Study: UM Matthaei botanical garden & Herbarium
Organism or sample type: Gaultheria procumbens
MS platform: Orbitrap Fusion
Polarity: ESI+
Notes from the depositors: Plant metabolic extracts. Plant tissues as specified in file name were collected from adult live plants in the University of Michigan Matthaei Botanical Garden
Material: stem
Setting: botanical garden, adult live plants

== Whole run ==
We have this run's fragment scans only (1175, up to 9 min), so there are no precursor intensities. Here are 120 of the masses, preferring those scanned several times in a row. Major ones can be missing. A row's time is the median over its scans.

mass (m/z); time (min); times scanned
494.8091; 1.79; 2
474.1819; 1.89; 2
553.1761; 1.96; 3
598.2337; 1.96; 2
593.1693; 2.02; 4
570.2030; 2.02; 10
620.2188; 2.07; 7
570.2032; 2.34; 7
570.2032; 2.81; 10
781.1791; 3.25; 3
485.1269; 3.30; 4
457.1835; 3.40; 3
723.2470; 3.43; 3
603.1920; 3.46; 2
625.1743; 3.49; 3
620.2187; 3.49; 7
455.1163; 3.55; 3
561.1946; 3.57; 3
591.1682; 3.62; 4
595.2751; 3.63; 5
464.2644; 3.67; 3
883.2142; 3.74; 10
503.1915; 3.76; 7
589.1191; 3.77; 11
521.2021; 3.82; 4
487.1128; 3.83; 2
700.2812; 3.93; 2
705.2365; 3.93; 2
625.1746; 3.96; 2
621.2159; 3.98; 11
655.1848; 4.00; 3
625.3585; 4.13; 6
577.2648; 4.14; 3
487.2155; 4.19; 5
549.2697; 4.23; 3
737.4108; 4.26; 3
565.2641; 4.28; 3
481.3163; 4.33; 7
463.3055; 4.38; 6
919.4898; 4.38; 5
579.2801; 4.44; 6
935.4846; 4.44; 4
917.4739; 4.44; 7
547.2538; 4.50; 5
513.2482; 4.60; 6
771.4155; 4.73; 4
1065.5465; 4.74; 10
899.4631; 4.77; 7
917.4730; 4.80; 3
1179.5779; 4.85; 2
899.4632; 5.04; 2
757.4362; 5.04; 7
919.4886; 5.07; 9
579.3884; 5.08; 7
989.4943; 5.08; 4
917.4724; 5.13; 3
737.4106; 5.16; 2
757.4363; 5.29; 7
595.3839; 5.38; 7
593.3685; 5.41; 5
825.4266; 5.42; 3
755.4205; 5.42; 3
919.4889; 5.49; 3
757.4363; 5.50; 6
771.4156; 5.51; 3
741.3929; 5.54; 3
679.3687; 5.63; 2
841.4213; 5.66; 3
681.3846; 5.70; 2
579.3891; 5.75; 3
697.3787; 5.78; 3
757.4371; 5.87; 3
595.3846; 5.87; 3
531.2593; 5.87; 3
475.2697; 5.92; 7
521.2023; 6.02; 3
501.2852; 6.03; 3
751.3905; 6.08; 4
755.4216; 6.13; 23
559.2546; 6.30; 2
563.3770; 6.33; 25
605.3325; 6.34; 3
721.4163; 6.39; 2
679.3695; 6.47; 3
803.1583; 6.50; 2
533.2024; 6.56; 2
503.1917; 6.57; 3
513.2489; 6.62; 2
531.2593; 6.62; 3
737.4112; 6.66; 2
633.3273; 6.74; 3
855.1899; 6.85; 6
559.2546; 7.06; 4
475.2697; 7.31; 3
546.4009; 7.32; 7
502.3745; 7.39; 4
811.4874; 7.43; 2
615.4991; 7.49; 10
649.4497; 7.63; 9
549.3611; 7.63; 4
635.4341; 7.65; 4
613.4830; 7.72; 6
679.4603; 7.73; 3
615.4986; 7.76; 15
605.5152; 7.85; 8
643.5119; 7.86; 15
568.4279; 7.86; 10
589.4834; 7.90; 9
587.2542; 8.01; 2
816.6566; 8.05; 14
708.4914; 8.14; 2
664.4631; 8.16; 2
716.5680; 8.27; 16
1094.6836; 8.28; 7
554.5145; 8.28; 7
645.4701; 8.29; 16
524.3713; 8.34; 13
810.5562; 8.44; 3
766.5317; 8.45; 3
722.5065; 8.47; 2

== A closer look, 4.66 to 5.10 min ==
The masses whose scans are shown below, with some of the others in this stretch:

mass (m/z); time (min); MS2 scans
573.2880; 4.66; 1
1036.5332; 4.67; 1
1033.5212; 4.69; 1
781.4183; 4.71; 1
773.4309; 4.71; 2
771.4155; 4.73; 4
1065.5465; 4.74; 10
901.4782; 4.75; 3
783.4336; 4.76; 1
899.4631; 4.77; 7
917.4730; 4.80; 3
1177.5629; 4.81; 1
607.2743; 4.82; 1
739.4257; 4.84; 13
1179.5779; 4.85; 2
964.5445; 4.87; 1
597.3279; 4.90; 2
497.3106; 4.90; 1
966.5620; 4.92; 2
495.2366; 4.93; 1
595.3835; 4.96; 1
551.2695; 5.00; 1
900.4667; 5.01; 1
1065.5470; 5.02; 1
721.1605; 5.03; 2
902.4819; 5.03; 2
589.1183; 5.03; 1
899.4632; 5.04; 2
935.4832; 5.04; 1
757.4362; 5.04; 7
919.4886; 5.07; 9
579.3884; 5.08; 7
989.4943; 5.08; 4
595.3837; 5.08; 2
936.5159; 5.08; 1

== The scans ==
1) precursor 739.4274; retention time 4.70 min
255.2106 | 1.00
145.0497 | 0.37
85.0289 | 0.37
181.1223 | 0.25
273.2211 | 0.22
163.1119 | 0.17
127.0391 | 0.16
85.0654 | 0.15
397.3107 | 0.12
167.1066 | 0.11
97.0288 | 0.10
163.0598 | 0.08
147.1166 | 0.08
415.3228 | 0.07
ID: Composition C39H63O13+; not identified further. Likely class: Steroids and steroid derivatives.
Fragment ions: 415.3228: C27H43O3+ | 397.3107: C27H41O2+ | 273.2211: C19H29O+ | 255.2106: C19H27+ | 181.1223: C11H17O2+ | 167.1066: C10H15O2+ | 163.1119: C11H15O+ | 163.0598: C6H11O5+ | 147.1166: C11H15+ | 145.0497: C6H9O4+ | 127.0391: C6H7O3+ | 97.0288: C5H5O2+ | 85.0654: C5H9O+ | 85.0289: C4H5O2+

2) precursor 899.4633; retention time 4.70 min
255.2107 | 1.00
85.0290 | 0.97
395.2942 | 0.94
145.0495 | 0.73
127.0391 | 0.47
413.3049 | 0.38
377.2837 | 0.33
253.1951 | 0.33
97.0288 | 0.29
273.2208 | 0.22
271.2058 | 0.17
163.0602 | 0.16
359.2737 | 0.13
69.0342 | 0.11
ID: Composition C45H71O18+; not identified further. Likely class: Steroids and steroid derivatives.
Fragment ions: 413.3049: C27H41O3+ | 395.2942: C27H39O2+ | 377.2837: C27H37O+ | 359.2737: C27H35+ | 273.2208: C19H29O+ | 271.2058: C19H27O+ | 255.2107: C19H27+ | 253.1951: C19H25+ | 163.0602: C6H11O5+ | 145.0495: C6H9O4+ | 127.0391: C6H7O3+ | 97.0288: C5H5O2+ | 85.0290: C4H5O2+ | 69.0342: C4H5O+

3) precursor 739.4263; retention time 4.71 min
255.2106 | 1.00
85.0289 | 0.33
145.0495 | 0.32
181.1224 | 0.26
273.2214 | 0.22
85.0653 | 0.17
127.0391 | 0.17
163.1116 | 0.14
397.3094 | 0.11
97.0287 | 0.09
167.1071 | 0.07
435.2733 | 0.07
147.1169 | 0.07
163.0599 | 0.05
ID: Composition C39H63O13+; not identified further. Likely class: Steroids and steroid derivatives.
Fragment ions: 435.2733: C25H39O6+ | 397.3094: C27H41O2+ | 273.2214: C19H29O+ | 255.2106: C19H27+ | 181.1224: C11H17O2+ | 167.1071: C10H15O2+ | 163.1116: C11H15O+ | 163.0599: C6H11O5+ | 147.1169: C11H15+ | 145.0495: C6H9O4+ | 127.0391: C6H7O3+ | 97.0287: C5H5O2+ | 85.0653: C5H9O+ | 85.0289: C4H5O2+

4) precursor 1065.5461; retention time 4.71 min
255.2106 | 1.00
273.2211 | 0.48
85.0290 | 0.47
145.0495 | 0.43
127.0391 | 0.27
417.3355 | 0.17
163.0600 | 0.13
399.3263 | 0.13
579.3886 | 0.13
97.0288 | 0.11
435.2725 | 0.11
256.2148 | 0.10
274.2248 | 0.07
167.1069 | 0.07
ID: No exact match. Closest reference: Shatavarin I, CC(CCC1(O)OC2CC3C4CCC5CC(OC6OC(CO)C(OC7OC(C)C(O)C(O)C7O)C(O)C6OC6OC(CO)C(O)C(O)C6O)CCC5(C)C4CCC3(C)C2C1C)COC1OC(CO)C(O)C(O)C1O ([M+H]+ 1067.5633), shifted by -2.0157 (-H2). 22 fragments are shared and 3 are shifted. So [M+H]+ of C51H84O23. The scaffold is a hypothesis.
Fragment ions: 417.3355: C27H45O3+ | 399.3263: C27H43O2+ | 273.2211: C19H29O+ | 255.2106: C19H27+ | 167.1069: C10H15O2+ | 163.0600: C6H11O5+ | 145.0495: C6H9O4+ | 127.0391: C6H7O3+ | 97.0288: C5H5O2+ | 85.0290: C4H5O2+

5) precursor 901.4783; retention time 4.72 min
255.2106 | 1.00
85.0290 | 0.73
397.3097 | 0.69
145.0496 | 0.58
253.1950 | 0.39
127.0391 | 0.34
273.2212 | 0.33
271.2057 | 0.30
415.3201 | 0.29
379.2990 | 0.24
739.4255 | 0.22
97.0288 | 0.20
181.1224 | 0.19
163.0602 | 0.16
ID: [M+H-H2O]+ of C45H74O19; a weak lead is C=C(CCC1(O)OC2CC3C4CCC5CC(OC6OC(CO)C(O)C(O)C6OC6OC(CO)C(O)C(O)C6O)CCC5(C)C4CCC3(C)C2C1C)COC1OC(CO)C(O)C(O)C1O or something close to it. Likely class: Steroids and steroid derivatives.
Fragment ions: 739.4255: C39H63O13+ | 415.3201: C27H43O3+ | 397.3097: C27H41O2+ | 379.2990: C27H39O+ | 273.2212: C19H29O+ | 271.2057: C19H27O+ | 255.2106: C19H27+ | 253.1950: C19H25+ | 181.1224: C11H17O2+ | 163.0602: C6H11O5+ | 145.0496: C6H9O4+ | 127.0391: C6H7O3+ | 97.0288: C5H5O2+ | 85.0290: C4H5O2+

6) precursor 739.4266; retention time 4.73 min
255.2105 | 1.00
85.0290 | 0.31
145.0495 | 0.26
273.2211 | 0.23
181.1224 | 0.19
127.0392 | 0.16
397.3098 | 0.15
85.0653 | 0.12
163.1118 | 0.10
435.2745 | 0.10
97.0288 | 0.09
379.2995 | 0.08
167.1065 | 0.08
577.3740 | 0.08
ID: Composition C39H63O13+; not identified further. Likely class: Steroids and steroid derivatives.
Fragment ions: 577.3740: C33H53O8+ | 435.2745: C25H39O6+ | 397.3098: C27H41O2+ | 379.2995: C27H39O+ | 273.2211: C19H29O+ | 255.2105: C19H27+ | 181.1224: C11H17O2+ | 167.1065: C10H15O2+ | 163.1118: C11H15O+ | 145.0495: C6H9O4+ | 127.0392: C6H7O3+ | 97.0288: C5H5O2+ | 85.0653: C5H9O+ | 85.0290: C4H5O2+

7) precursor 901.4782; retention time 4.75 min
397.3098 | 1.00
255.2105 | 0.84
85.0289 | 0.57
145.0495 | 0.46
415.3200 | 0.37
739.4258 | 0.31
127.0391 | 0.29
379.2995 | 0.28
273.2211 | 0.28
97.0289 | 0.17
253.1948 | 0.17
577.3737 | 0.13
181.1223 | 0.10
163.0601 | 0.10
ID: [M+H-H2O]+ of C45H74O19; a weak lead is C=C(CCC1(O)OC2CC3C4CCC5CC(OC6OC(CO)C(O)C(O)C6OC6OC(CO)C(O)C(O)C6O)CCC5(C)C4CCC3(C)C2C1C)COC1OC(CO)C(O)C(O)C1O or something close to it. Likely class: Steroids and steroid derivatives.
Fragment ions: 739.4258: C39H63O13+ | 577.3737: C33H53O8+ | 415.3200: C27H43O3+ | 397.3098: C27H41O2+ | 379.2995: C27H39O+ | 273.2211: C19H29O+ | 255.2105: C19H27+ | 253.1948: C19H25+ | 181.1223: C11H17O2+ | 163.0601: C6H11O5+ | 145.0495: C6H9O4+ | 127.0391: C6H7O3+ | 97.0289: C5H5O2+ | 85.0289: C4H5O2+

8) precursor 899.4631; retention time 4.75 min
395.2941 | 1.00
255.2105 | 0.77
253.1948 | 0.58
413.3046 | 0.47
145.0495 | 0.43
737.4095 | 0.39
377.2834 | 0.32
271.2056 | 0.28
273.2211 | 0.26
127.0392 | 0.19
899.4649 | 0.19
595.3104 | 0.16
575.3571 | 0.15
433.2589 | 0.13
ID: Composition C45H71O18+; not identified further. Likely class: Steroids and steroid derivatives.
Fragment ions: 899.4649: precursor | 737.4095: C39H61O13+ | 595.3104: C31H47O11+ | 575.3571: C33H51O8+ | 433.2589: C25H37O6+ | 413.3046: C27H41O3+ | 395.2941: C27H39O2+ | 377.2834: C27H37O+ | 273.2211: C19H29O+ | 271.2056: C19H27O+ | 255.2105: C19H27+ | 253.1948: C19H25+ | 145.0495: C6H9O4+ | 127.0392: C6H7O3+

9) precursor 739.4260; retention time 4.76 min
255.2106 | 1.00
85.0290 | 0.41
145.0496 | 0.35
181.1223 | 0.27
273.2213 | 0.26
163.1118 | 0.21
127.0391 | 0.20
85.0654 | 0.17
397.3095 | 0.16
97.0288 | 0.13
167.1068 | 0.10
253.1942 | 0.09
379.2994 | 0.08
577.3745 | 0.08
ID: Composition C39H63O13+; not identified further. Likely class: Steroids and steroid derivatives.
Fragment ions: 577.3745: C33H53O8+ | 397.3095: C27H41O2+ | 379.2994: C27H39O+ | 273.2213: C19H29O+ | 255.2106: C19H27+ | 253.1942: C19H25+ | 181.1223: C11H17O2+ | 167.1068: C10H15O2+ | 163.1118: C11H15O+ | 145.0496: C6H9O4+ | 127.0391: C6H7O3+ | 97.0288: C5H5O2+ | 85.0654: C5H9O+ | 85.0290: C4H5O2+

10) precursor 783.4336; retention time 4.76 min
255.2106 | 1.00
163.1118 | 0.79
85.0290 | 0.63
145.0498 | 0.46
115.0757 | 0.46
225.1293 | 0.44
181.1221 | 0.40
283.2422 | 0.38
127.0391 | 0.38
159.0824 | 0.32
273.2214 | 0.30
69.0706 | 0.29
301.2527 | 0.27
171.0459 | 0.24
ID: Small ions: 163.1118 C11H15O+, 127.0391 C6H7O3+, 115.0757 C6H11O2+, 85.0290 C4H5O2+, 69.0706 C5H9+. Formula: undetermined. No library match.

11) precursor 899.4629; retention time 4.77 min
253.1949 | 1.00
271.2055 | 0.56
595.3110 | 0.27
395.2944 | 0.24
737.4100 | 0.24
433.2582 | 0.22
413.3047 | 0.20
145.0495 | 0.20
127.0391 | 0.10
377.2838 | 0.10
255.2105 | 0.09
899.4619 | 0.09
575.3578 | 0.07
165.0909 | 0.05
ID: Composition C45H71O18+; not identified further. Likely class: Steroids and steroid derivatives.
Fragment ions: 899.4619: precursor | 737.4100: C39H61O13+ | 595.3110: C31H47O11+ | 575.3578: C33H51O8+ | 433.2582: C25H37O6+ | 413.3047: C27H41O3+ | 395.2944: C27H39O2+ | 377.2838: C27H37O+ | 271.2055: C19H27O+ | 255.2105: C19H27+ | 253.1949: C19H25+ | 165.0909: C10H13O2+ | 145.0495: C6H9O4+ | 127.0391: C6H7O3+

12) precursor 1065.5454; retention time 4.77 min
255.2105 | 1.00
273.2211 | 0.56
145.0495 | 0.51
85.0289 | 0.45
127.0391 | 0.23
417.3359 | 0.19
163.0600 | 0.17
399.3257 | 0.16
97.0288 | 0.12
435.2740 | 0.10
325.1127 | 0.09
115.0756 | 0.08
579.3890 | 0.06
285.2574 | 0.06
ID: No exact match. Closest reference: Shatavarin I, CC(CCC1(O)OC2CC3C4CCC5CC(OC6OC(CO)C(OC7OC(C)C(O)C(O)C7O)C(O)C6OC6OC(CO)C(O)C(O)C6O)CCC5(C)C4CCC3(C)C2C1C)COC1OC(CO)C(O)C(O)C1O ([M+H]+ 1067.5633), shifted by -2.0157 (-H2). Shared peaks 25, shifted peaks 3. Likely C51H84O23, observed as [M+H]+. Treat the relationship as a lead only.
Fragment ions: 417.3359: C27H45O3+ | 399.3257: C27H43O2+ | 285.2574: C21H33+ | 273.2211: C19H29O+ | 255.2105: C19H27+ | 163.0600: C6H11O5+ | 145.0495: C6H9O4+ | 127.0391: C6H7O3+ | 115.0756: C6H11O2+ | 97.0288: C5H5O2+ | 85.0289: C4H5O2+

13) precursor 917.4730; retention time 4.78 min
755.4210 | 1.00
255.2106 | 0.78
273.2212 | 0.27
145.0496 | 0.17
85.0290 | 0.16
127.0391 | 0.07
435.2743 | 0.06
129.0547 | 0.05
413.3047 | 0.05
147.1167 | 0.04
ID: Composition C45H73O19+; not identified further.
Fragment ions: 755.4210: C39H63O14+ | 435.2743: C25H39O6+ | 413.3047: C27H41O3+ | 273.2212: C19H29O+ | 255.2106: C19H27+ | 147.1167: C11H15+ | 145.0496: C6H9O4+ | 129.0547: C6H9O3+ | 127.0391: C6H7O3+ | 85.0290: C4H5O2+

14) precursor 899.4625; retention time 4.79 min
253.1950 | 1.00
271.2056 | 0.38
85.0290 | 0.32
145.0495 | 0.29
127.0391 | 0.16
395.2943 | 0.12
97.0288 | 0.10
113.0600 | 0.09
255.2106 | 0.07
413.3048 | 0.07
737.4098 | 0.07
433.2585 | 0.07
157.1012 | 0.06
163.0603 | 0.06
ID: Composition C45H71O18+; not identified further.
Fragment ions: 737.4098: C39H61O13+ | 433.2585: C25H37O6+ | 413.3048: C27H41O3+ | 395.2943: C27H39O2+ | 271.2056: C19H27O+ | 255.2106: C19H27+ | 253.1950: C19H25+ | 163.0603: C6H11O5+ | 157.1012: C12H13+ | 145.0495: C6H9O4+ | 127.0391: C6H7O3+ | 113.0600: C6H9O2+ | 97.0288: C5H5O2+ | 85.0290: C4H5O2+

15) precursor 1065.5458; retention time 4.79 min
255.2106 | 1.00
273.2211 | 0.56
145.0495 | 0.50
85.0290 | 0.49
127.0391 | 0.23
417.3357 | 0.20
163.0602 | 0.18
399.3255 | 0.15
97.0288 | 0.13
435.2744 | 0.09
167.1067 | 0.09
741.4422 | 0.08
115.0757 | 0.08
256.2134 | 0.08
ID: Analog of Shatavarin I (CC(CCC1(O)OC2CC3C4CCC5CC(OC6OC(CO)C(OC7OC(C)C(O)C(O)C7O)C(O)C6OC6OC(CO)C(O)C(O)C6O)CCC5(C)C4CCC3(C)C2C1C)COC1OC(CO)C(O)C(O)C1O); mass difference -2.0157, -H2. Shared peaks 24, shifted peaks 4. Ion C51H85O23+, neutral C51H84O23. The link is tentative.
Fragment ions: 417.3357: C27H45O3+ | 399.3255: C27H43O2+ | 273.2211: C19H29O+ | 255.2106: C19H27+ | 167.1067: C10H15O2+ | 163.0602: C6H11O5+ | 145.0495: C6H9O4+ | 127.0391: C6H7O3+ | 115.0757: C6H11O2+ | 97.0288: C5H5O2+ | 85.0290: C4H5O2+

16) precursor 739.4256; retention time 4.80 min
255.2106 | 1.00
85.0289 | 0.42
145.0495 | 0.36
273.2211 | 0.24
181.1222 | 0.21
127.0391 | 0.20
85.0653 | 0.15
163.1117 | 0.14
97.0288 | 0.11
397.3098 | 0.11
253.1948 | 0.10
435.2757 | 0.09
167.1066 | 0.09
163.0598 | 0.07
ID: Composition C39H63O13+; not identified further. Likely class: Steroids and steroid derivatives.
Fragment ions: 435.2757: C25H39O6+ | 397.3098: C27H41O2+ | 273.2211: C19H29O+ | 255.2106: C19H27+ | 253.1948: C19H25+ | 181.1222: C11H17O2+ | 167.1066: C10H15O2+ | 163.1117: C11H15O+ | 163.0598: C6H11O5+ | 145.0495: C6H9O4+ | 127.0391: C6H7O3+ | 97.0288: C5H5O2+ | 85.0653: C5H9O+ | 85.0289: C4H5O2+

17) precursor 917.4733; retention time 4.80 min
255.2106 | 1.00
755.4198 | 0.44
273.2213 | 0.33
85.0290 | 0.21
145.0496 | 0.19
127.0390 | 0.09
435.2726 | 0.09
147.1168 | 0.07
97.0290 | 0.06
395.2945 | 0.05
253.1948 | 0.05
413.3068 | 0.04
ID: Composition C45H73O19+; not identified further. Likely class: Steroids and steroid derivatives.
Fragment ions: 755.4198: C39H63O14+ | 435.2726: C25H39O6+ | 413.3068: C27H41O3+ | 395.2945: C27H39O2+ | 273.2213: C19H29O+ | 255.2106: C19H27+ | 253.1948: C19H25+ | 147.1168: C11H15+ | 145.0496: C6H9O4+ | 127.0390: C6H7O3+ | 97.0290: C5H5O2+ | 85.0290: C4H5O2+

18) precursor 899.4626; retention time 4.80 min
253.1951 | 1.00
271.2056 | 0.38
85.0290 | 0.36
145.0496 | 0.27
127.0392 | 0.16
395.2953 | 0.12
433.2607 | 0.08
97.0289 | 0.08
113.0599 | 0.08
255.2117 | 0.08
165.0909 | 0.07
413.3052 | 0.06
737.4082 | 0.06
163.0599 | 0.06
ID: Composition C45H71O18+; not identified further. Likely class: Steroids and steroid derivatives.
Fragment ions: 737.4082: C39H61O13+ | 433.2607: C25H37O6+ | 413.3052: C27H41O3+ | 395.2953: C27H39O2+ | 271.2056: C19H27O+ | 255.2117: C19H27+ | 253.1951: C19H25+ | 165.0909: C10H13O2+ | 163.0599: C6H11O5+ | 145.0496: C6H9O4+ | 127.0392: C6H7O3+ | 113.0599: C6H9O2+ | 97.0289: C5H5O2+ | 85.0290: C4H5O2+

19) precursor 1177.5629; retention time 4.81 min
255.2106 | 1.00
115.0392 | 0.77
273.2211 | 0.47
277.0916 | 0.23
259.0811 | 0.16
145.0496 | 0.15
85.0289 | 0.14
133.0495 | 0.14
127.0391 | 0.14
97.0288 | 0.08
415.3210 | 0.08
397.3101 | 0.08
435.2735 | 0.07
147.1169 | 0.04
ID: Composition C56H89O26+; not identified further.
Fragment ions: 435.2735: C25H39O6+ | 415.3210: C27H43O3+ | 397.3101: C27H41O2+ | 277.0916: C11H17O8+ | 273.2211: C19H29O+ | 259.0811: C11H15O7+ | 255.2106: C19H27+ | 147.1169: C11H15+ | 145.0496: C6H9O4+ | 133.0495: C5H9O4+ | 127.0391: C6H7O3+ | 115.0392: C5H7O3+ | 97.0288: C5H5O2+ | 85.0289: C4H5O2+

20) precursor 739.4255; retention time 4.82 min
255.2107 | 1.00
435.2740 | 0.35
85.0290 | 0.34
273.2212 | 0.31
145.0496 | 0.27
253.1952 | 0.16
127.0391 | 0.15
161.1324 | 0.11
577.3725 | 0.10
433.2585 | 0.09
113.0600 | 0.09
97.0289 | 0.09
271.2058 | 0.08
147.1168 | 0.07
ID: Composition C39H63O13+; not identified further. Likely class: Steroids and steroid derivatives.
Fragment ions: 577.3725: C33H53O8+ | 435.2740: C25H39O6+ | 433.2585: C25H37O6+ | 273.2212: C19H29O+ | 271.2058: C19H27O+ | 255.2107: C19H27+ | 253.1952: C19H25+ | 161.1324: C12H17+ | 147.1168: C11H15+ | 145.0496: C6H9O4+ | 127.0391: C6H7O3+ | 113.0600: C6H9O2+ | 97.0289: C5H5O2+ | 85.0290: C4H5O2+

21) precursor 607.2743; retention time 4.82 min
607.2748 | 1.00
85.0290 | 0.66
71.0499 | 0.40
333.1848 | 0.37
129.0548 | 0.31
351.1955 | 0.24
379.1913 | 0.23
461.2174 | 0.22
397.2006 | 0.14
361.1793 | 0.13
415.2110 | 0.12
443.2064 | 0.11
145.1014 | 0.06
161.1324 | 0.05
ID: Likely formula C31H42O12 ([M+H]+, ion C31H43O12+).
Fragment ions: 607.2748: precursor | 461.2174: C25H33O8+ | 443.2064: C25H31O7+ | 415.2110: C24H31O6+ | 397.2006: C24H29O5+ | 379.1913: C24H27O4+ | 351.1955: C23H27O3+ | 333.1848: C23H25O2+ | 161.1324: C12H17+ | 145.1014: C11H13+ | 129.0548: C6H9O3+ | 85.0290: C4H5O2+ | 71.0499: C4H7O+
Structure candidates for C31H42O12 [M+H]+, most likely first: 0.16 CC1OC(OC2CCC3(C=O)C4CCC5(C)C(c6ccc(=O)oc6)C(OC=O)CC5(O)C4CCC3(O)C2)C(O)C(O)C1O (in silico) | 0.84 other

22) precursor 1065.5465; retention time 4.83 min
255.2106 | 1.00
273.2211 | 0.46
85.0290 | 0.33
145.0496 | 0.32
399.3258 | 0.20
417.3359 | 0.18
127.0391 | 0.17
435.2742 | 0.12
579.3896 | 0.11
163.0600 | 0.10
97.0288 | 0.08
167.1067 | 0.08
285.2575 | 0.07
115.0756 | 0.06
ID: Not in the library, but it fragments like Shatavarin I (CC(CCC1(O)OC2CC3C4CCC5CC(OC6OC(CO)C(OC7OC(C)C(O)C(O)C7O)C(O)C6OC6OC(CO)C(O)C(O)C6O)CCC5(C)C4CCC3(C)C2C1C)COC1OC(CO)C(O)C(O)C1O) offset by -2.0157 = -H2. (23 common, 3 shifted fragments) That gives C51H84O23 ([M+H]+). Treat the relationship as a lead only.
Fragment ions: 417.3359: C27H45O3+ | 399.3258: C27H43O2+ | 285.2575: C21H33+ | 273.2211: C19H29O+ | 255.2106: C19H27+ | 167.1067: C10H15O2+ | 163.0600: C6H11O5+ | 145.0496: C6H9O4+ | 127.0391: C6H7O3+ | 115.0756: C6H11O2+ | 97.0288: C5H5O2+ | 85.0290: C4H5O2+

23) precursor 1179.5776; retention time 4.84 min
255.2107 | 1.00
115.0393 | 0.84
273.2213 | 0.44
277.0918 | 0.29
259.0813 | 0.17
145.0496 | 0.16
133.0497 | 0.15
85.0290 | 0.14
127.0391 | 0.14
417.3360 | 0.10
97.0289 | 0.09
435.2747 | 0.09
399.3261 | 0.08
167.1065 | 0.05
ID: [M+H-H2O]+ of C56H92O27; a weak lead is CC1CCC2(OC1)OC1CC3C4CCC5CC(OC6OC(CO)C(OC7OC(CO)C(O)C(OC8OC(CO)C(O)C(O)C8O)C7OC7OC(CO)C(O)C(O)C7OC7OCC(O)C(O)C7O)C(O)C6O)CCC5(C)C4CCC3(C)C1C2C or something close to it. Likely class: Steroids and steroid derivatives.
Fragment ions: 435.2747: C25H39O6+ | 417.3360: C27H45O3+ | 399.3261: C27H43O2+ | 277.0918: C11H17O8+ | 273.2213: C19H29O+ | 259.0813: C11H15O7+ | 255.2107: C19H27+ | 167.1065: C10H15O2+ | 145.0496: C6H9O4+ | 133.0497: C5H9O4+ | 127.0391: C6H7O3+ | 115.0393: C5H7O3+ | 97.0289: C5H5O2+ | 85.0290: C4H5O2+

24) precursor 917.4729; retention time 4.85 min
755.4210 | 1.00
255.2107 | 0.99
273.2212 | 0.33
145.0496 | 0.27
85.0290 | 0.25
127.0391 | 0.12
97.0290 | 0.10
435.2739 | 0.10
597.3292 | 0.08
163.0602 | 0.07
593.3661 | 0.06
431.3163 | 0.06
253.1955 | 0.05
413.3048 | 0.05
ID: Composition C45H73O19+; not identified further. Likely class: Steroids and steroid derivatives.
Fragment ions: 755.4210: C39H63O14+ | 597.3292: C31H49O11+ | 593.3661: C33H53O9+ | 435.2739: C25H39O6+ | 431.3163: C27H43O4+ | 413.3048: C27H41O3+ | 273.2212: C19H29O+ | 255.2107: C19H27+ | 253.1955: C19H25+ | 163.0602: C6H11O5+ | 145.0496: C6H9O4+ | 127.0391: C6H7O3+ | 97.0290: C5H5O2+ | 85.0290: C4H5O2+

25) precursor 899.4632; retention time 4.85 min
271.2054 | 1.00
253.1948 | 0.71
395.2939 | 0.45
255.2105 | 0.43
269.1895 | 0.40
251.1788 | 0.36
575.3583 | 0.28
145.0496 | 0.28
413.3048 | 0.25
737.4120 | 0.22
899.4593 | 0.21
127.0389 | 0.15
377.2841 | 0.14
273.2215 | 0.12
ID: Composition C45H71O18+; not identified further.
Fragment ions: 899.4593: precursor | 737.4120: C39H61O13+ | 575.3583: C33H51O8+ | 413.3048: C27H41O3+ | 395.2939: C27H39O2+ | 377.2841: C27H37O+ | 273.2215: C19H29O+ | 271.2054: C19H27O+ | 269.1895: C19H25O+ | 255.2105: C19H27+ | 253.1948: C19H25+ | 251.1788: C19H23+ | 145.0496: C6H9O4+ | 127.0389: C6H7O3+

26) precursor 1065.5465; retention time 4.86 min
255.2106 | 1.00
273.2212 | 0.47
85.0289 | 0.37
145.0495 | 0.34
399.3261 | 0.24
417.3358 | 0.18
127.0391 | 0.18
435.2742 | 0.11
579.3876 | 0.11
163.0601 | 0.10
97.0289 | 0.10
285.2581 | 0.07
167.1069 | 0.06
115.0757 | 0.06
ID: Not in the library, but it fragments like Shatavarin I (CC(CCC1(O)OC2CC3C4CCC5CC(OC6OC(CO)C(OC7OC(C)C(O)C(O)C7O)C(O)C6OC6OC(CO)C(O)C(O)C6O)CCC5(C)C4CCC3(C)C2C1C)COC1OC(CO)C(O)C(O)C1O) offset by -2.0157 = -H2. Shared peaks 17, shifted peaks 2. Formula C51H84O23, [M+H]+. The link is tentative.
Fragment ions: 417.3358: C27H45O3+ | 399.3261: C27H43O2+ | 285.2581: C21H33+ | 273.2212: C19H29O+ | 255.2106: C19H27+ | 167.1069: C10H15O2+ | 163.0601: C6H11O5+ | 145.0495: C6H9O4+ | 127.0391: C6H7O3+ | 115.0757: C6H11O2+ | 97.0289: C5H5O2+ | 85.0289: C4H5O2+

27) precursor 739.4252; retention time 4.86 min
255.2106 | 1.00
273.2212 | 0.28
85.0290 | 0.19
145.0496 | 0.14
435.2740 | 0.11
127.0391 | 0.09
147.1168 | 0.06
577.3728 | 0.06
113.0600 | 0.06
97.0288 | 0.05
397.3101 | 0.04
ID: Composition C39H63O13+; not identified further. Likely class: Steroids and steroid derivatives.
Fragment ions: 577.3728: C33H53O8+ | 435.2740: C25H39O6+ | 397.3101: C27H41O2+ | 273.2212: C19H29O+ | 255.2106: C19H27+ | 147.1168: C11H15+ | 145.0496: C6H9O4+ | 127.0391: C6H7O3+ | 113.0600: C6H9O2+ | 97.0288: C5H5O2+ | 85.0290: C4H5O2+

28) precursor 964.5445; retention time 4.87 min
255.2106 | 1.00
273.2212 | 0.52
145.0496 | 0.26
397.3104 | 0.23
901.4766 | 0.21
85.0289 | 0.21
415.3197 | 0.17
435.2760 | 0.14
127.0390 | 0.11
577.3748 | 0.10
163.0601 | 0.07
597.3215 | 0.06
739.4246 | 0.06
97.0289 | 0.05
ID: Tentative composition C47H82NO19+. A better scan would help confirm this.
Fragment ions: 901.4766: C45H73O18+ | 739.4246: C39H63O13+ | 577.3748: C33H53O8+ | 435.2760: C25H39O6+ | 415.3197: C27H43O3+ | 397.3104: C27H41O2+ | 273.2212: C19H29O+ | 255.2106: C19H27+ | 163.0601: C6H11O5+ | 145.0496: C6H9O4+ | 127.0390: C6H7O3+ | 97.0289: C5H5O2+ | 85.0289: C4H5O2+

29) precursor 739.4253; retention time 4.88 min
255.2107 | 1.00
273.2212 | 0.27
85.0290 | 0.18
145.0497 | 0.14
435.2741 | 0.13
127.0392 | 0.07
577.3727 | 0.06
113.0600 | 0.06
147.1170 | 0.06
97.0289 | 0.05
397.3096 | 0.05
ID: Composition C39H63O13+; not identified further. Likely class: Steroids and steroid derivatives.
Fragment ions: 577.3727: C33H53O8+ | 435.2741: C25H39O6+ | 397.3096: C27H41O2+ | 273.2212: C19H29O+ | 255.2107: C19H27+ | 147.1170: C11H15+ | 145.0497: C6H9O4+ | 127.0392: C6H7O3+ | 113.0600: C6H9O2+ | 97.0289: C5H5O2+ | 85.0290: C4H5O2+

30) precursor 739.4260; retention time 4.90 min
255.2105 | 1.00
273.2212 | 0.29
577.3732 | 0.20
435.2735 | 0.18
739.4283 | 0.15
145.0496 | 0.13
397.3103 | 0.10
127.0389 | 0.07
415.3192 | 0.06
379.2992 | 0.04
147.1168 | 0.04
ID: Composition C39H63O13+; not identified further. Likely class: Steroids and steroid derivatives.
Fragment ions: 739.4283: precursor | 577.3732: C33H53O8+ | 435.2735: C25H39O6+ | 415.3192: C27H43O3+ | 397.3103: C27H41O2+ | 379.2992: C27H39O+ | 273.2212: C19H29O+ | 255.2105: C19H27+ | 147.1168: C11H15+ | 145.0496: C6H9O4+ | 127.0389: C6H7O3+

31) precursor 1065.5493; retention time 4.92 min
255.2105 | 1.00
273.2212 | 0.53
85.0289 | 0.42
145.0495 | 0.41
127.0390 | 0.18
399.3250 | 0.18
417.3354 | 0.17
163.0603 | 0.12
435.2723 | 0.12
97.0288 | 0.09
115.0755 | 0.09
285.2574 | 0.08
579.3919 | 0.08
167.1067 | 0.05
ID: Level 3: related to the [M+H]+ ion of Shatavarin I, CC(CCC1(O)OC2CC3C4CCC5CC(OC6OC(CO)C(OC7OC(C)C(O)C(O)C7O)C(O)C6OC6OC(CO)C(O)C(O)C6O)CCC5(C)C4CCC3(C)C2C1C)COC1OC(CO)C(O)C(O)C1O, with -H2 (-2.0157 Da). (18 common, 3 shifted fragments) Formula C51H84O23, [M+H]+. The scaffold is a hypothesis.
Fragment ions: 417.3354: C27H45O3+ | 399.3250: C27H43O2+ | 285.2574: C21H33+ | 273.2212: C19H29O+ | 255.2105: C19H27+ | 167.1067: C10H15O2+ | 163.0603: C6H11O5+ | 145.0495: C6H9O4+ | 127.0390: C6H7O3+ | 115.0755: C6H11O2+ | 97.0288: C5H5O2+ | 85.0289: C4H5O2+

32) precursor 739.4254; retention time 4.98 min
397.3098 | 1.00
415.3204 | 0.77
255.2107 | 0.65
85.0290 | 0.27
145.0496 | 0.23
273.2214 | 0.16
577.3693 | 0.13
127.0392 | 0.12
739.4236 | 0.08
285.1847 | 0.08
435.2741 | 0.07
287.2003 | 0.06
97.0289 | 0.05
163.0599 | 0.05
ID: Composition C39H63O13+; not identified further. Likely class: Steroids and steroid derivatives.
Fragment ions: 739.4236: precursor | 435.2741: C25H39O6+ | 415.3204: C27H43O3+ | 397.3098: C27H41O2+ | 287.2003: C19H27O2+ | 285.1847: C19H25O2+ | 273.2214: C19H29O+ | 255.2107: C19H27+ | 163.0599: C6H11O5+ | 145.0496: C6H9O4+ | 127.0392: C6H7O3+ | 97.0289: C5H5O2+ | 85.0290: C4H5O2+

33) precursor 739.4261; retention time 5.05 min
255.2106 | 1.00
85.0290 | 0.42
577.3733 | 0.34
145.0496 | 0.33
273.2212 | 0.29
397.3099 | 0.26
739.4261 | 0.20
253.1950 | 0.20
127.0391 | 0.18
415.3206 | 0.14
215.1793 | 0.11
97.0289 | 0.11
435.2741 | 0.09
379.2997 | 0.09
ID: Composition C39H63O13+; not identified further. Likely class: Steroids and steroid derivatives.
Fragment ions: 739.4261: precursor | 577.3733: C33H53O8+ | 435.2741: C25H39O6+ | 415.3206: C27H43O3+ | 397.3099: C27H41O2+ | 379.2997: C27H39O+ | 273.2212: C19H29O+ | 255.2106: C19H27+ | 253.1950: C19H25+ | 215.1793: C16H23+ | 145.0496: C6H9O4+ | 127.0391: C6H7O3+ | 97.0289: C5H5O2+ | 85.0290: C4H5O2+

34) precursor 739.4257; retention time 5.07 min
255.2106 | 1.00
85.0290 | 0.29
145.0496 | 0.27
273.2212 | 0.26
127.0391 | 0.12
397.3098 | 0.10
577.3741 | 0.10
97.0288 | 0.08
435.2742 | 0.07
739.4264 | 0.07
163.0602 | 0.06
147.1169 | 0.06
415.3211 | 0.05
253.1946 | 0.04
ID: Composition C39H63O13+; not identified further.
Fragment ions: 739.4264: precursor | 577.3741: C33H53O8+ | 435.2742: C25H39O6+ | 415.3211: C27H43O3+ | 397.3098: C27H41O2+ | 273.2212: C19H29O+ | 255.2106: C19H27+ | 253.1946: C19H25+ | 163.0602: C6H11O5+ | 147.1169: C11H15+ | 145.0496: C6H9O4+ | 127.0391: C6H7O3+ | 97.0288: C5H5O2+ | 85.0290: C4H5O2+

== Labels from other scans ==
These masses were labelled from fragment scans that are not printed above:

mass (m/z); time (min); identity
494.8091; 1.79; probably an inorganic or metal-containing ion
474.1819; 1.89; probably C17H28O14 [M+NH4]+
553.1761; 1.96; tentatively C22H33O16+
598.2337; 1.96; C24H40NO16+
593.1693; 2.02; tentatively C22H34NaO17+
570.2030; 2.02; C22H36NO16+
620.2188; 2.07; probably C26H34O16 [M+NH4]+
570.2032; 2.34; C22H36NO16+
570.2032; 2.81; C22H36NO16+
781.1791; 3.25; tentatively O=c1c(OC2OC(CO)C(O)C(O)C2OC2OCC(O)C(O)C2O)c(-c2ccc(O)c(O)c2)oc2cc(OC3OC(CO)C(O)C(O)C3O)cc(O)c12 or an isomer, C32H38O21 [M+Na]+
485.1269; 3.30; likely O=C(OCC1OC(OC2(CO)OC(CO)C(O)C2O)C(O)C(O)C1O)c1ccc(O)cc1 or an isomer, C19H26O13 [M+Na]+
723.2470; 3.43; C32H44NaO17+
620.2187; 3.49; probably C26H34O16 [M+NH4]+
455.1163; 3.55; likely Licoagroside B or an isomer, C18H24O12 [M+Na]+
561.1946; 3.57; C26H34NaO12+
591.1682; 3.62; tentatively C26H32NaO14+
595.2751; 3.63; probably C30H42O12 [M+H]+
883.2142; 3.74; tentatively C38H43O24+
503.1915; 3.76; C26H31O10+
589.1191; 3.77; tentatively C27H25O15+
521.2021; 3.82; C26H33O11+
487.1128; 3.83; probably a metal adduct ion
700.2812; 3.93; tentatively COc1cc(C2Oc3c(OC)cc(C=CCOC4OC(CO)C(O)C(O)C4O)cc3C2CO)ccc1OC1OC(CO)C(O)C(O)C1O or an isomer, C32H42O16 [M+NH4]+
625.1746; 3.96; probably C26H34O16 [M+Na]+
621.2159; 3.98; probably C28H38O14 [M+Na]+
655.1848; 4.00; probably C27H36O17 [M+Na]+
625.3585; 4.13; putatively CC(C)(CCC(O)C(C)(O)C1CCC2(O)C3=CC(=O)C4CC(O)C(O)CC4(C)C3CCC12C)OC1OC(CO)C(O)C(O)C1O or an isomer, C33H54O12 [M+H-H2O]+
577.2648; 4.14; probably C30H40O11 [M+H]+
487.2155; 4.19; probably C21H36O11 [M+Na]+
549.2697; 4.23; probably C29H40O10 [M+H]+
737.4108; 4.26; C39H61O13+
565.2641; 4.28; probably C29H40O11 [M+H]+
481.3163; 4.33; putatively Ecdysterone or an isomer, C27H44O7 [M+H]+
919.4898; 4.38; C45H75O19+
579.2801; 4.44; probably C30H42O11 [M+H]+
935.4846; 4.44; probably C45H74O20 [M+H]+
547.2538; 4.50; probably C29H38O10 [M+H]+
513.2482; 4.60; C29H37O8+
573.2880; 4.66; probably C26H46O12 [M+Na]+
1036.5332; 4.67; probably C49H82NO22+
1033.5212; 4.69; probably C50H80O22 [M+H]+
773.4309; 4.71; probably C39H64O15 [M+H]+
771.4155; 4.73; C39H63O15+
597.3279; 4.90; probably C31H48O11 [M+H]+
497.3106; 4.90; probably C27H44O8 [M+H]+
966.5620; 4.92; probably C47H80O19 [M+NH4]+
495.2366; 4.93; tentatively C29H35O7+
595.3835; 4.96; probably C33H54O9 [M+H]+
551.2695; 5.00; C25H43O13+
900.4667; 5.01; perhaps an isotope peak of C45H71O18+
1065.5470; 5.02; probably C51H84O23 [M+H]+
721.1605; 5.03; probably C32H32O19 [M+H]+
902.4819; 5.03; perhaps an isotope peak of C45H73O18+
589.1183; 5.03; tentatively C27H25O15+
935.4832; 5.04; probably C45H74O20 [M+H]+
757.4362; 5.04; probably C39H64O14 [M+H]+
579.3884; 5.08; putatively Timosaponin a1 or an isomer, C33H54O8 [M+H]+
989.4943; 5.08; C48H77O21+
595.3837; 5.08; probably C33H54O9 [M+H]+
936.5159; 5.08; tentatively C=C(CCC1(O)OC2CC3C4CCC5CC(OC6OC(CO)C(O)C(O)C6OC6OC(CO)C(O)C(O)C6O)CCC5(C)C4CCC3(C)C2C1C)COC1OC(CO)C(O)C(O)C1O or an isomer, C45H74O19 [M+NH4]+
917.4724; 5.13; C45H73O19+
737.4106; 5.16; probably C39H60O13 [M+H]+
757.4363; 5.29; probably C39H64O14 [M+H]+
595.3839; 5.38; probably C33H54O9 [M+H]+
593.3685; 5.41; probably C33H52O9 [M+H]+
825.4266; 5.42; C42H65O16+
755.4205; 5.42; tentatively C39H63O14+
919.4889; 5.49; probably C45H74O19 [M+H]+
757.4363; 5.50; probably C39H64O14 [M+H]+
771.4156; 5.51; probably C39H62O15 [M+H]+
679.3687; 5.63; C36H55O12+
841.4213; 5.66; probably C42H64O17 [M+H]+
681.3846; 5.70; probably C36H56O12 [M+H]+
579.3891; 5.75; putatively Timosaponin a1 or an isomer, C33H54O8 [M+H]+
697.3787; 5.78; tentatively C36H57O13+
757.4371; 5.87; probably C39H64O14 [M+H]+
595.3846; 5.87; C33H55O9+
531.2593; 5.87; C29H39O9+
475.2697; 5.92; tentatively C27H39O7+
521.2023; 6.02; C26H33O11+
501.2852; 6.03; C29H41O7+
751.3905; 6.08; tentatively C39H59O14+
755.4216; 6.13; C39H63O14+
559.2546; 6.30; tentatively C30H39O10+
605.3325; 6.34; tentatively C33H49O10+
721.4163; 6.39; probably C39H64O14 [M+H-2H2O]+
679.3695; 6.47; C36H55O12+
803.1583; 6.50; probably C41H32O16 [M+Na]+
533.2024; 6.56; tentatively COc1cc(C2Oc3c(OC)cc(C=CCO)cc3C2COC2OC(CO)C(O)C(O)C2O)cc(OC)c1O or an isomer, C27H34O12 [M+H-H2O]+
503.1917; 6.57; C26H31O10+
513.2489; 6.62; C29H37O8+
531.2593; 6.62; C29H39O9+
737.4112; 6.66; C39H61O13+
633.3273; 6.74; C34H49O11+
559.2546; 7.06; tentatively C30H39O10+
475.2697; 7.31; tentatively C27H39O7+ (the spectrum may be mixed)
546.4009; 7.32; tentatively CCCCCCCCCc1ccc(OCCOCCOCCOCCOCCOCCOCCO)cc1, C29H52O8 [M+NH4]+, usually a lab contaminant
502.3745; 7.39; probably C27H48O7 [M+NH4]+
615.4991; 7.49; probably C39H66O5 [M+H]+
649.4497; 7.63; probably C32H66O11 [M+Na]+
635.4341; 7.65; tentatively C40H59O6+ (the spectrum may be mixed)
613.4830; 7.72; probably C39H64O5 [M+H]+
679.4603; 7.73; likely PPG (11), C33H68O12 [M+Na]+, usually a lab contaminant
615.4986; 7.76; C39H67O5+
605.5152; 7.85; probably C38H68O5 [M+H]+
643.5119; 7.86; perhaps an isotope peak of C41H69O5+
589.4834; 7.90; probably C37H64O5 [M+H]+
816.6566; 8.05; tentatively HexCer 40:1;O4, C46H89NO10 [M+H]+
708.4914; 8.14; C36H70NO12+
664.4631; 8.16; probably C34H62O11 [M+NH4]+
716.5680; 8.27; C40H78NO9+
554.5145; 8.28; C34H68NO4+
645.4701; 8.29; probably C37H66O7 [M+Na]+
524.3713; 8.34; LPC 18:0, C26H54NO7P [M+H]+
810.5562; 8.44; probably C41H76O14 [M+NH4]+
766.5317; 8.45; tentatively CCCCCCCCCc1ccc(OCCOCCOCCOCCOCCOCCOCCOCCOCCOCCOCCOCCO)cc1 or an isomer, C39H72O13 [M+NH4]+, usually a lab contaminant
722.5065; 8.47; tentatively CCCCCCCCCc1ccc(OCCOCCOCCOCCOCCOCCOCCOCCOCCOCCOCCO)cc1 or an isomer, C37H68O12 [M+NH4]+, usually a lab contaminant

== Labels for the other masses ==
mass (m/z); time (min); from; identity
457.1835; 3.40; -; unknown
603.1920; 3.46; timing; probably [M+H]+ of the molecule that gives 620.2187 (C26H34O16)
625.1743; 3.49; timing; probably [M+Na]+ of the molecule that gives 620.2187 (C26H34O16)
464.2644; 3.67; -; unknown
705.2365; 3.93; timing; probably [M+Na]+ of the molecule that gives 700.2812 (C32H42O16)
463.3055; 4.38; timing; probably [M+H-H2O]+ of the molecule that gives 481.3163 (putatively Ecdysterone or an isomer)
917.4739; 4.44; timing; probably [M+H-H2O]+ of the molecule that gives 935.4846 (C45H74O20)
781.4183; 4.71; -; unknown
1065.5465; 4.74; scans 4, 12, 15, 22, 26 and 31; probably C51H84O23 [M+H]+
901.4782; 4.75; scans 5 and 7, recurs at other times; tentatively C=C(CCC1(O)OC2CC3C4CCC5CC(OC6OC(CO)C(O)C(O)C6OC6OC(CO)C(O)C(O)C6O)CCC5(C)C4CCC3(C)C2C1C)COC1OC(CO)C(O)C(O)C1O or an isomer, C45H74O19 [M+H-H2O]+ (perhaps background, or a peak's tail)
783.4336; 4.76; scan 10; unknown
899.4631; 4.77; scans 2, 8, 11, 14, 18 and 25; C45H71O18+
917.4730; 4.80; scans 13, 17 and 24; C45H73O19+
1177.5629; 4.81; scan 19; C56H89O26+
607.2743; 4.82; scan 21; probably C31H42O12 [M+H]+
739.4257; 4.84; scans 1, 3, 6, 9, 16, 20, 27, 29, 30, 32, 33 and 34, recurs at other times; C39H63O13+ (perhaps background, or a peak's tail)
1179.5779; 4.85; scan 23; tentatively CC1CCC2(OC1)OC1CC3C4CCC5CC(OC6OC(CO)C(OC7OC(CO)C(O)C(OC8OC(CO)C(O)C(O)C8O)C7OC7OC(CO)C(O)C(O)C7OC7OCC(O)C(O)C7O)C(O)C6O)CCC5(C)C4CCC3(C)C1C2C or an isomer, C56H92O27 [M+H-H2O]+
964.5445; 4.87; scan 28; tentatively C47H82NO19+
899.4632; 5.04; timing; probably [M+H-2H2O]+ of the molecule that gives 935.4832 (C45H74O20)
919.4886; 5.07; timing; probably [M+H]+ of the molecule that gives 936.5159 (C45H74O19)
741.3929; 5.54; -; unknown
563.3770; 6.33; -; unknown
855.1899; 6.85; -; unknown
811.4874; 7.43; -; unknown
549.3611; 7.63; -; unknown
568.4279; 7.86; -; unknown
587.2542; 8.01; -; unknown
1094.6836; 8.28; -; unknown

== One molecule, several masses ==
- At 3.49 min, 3 masses probably come from one molecule, C26H34O16: 620.2187 [M+NH4]+, 603.1920 [M+H]+ and 625.1743 [M+Na]+.
- At 3.93 min, 2 masses probably come from one molecule, tentatively COc1cc(C2Oc3c(OC)cc(C=CCOC4OC(CO)C(O)C(O)C4O)cc3C2CO)ccc1OC1OC(CO)C(O)C(O)C1O or an isomer (C32H42O16): 700.2812 [M+NH4]+ and 705.2365 [M+Na]+.
- At 4.33 min, 2 masses probably come from one molecule, putatively Ecdysterone or an isomer (C27H44O7): 481.3163 [M+H]+ and 463.3055 [M+H-H2O]+.
- At 4.44 min, 2 masses probably come from one molecule, C45H74O20: 935.4846 [M+H]+ and 917.4739 [M+H-H2O]+.
- At 5.04 min, 2 masses probably come from one molecule, C45H74O20: 935.4832 [M+H]+ and 899.4632 [M+H-2H2O]+.
- At 5.08 min, 2 masses probably come from one molecule, tentatively C=C(CCC1(O)OC2CC3C4CCC5CC(OC6OC(CO)C(O)C(O)C6OC6OC(CO)C(O)C(O)C6O)CCC5(C)C4CCC3(C)C2C1C)COC1OC(CO)C(O)C(O)C1O or an isomer (C45H74O19): 936.5159 [M+NH4]+ and 919.4886 [M+H]+.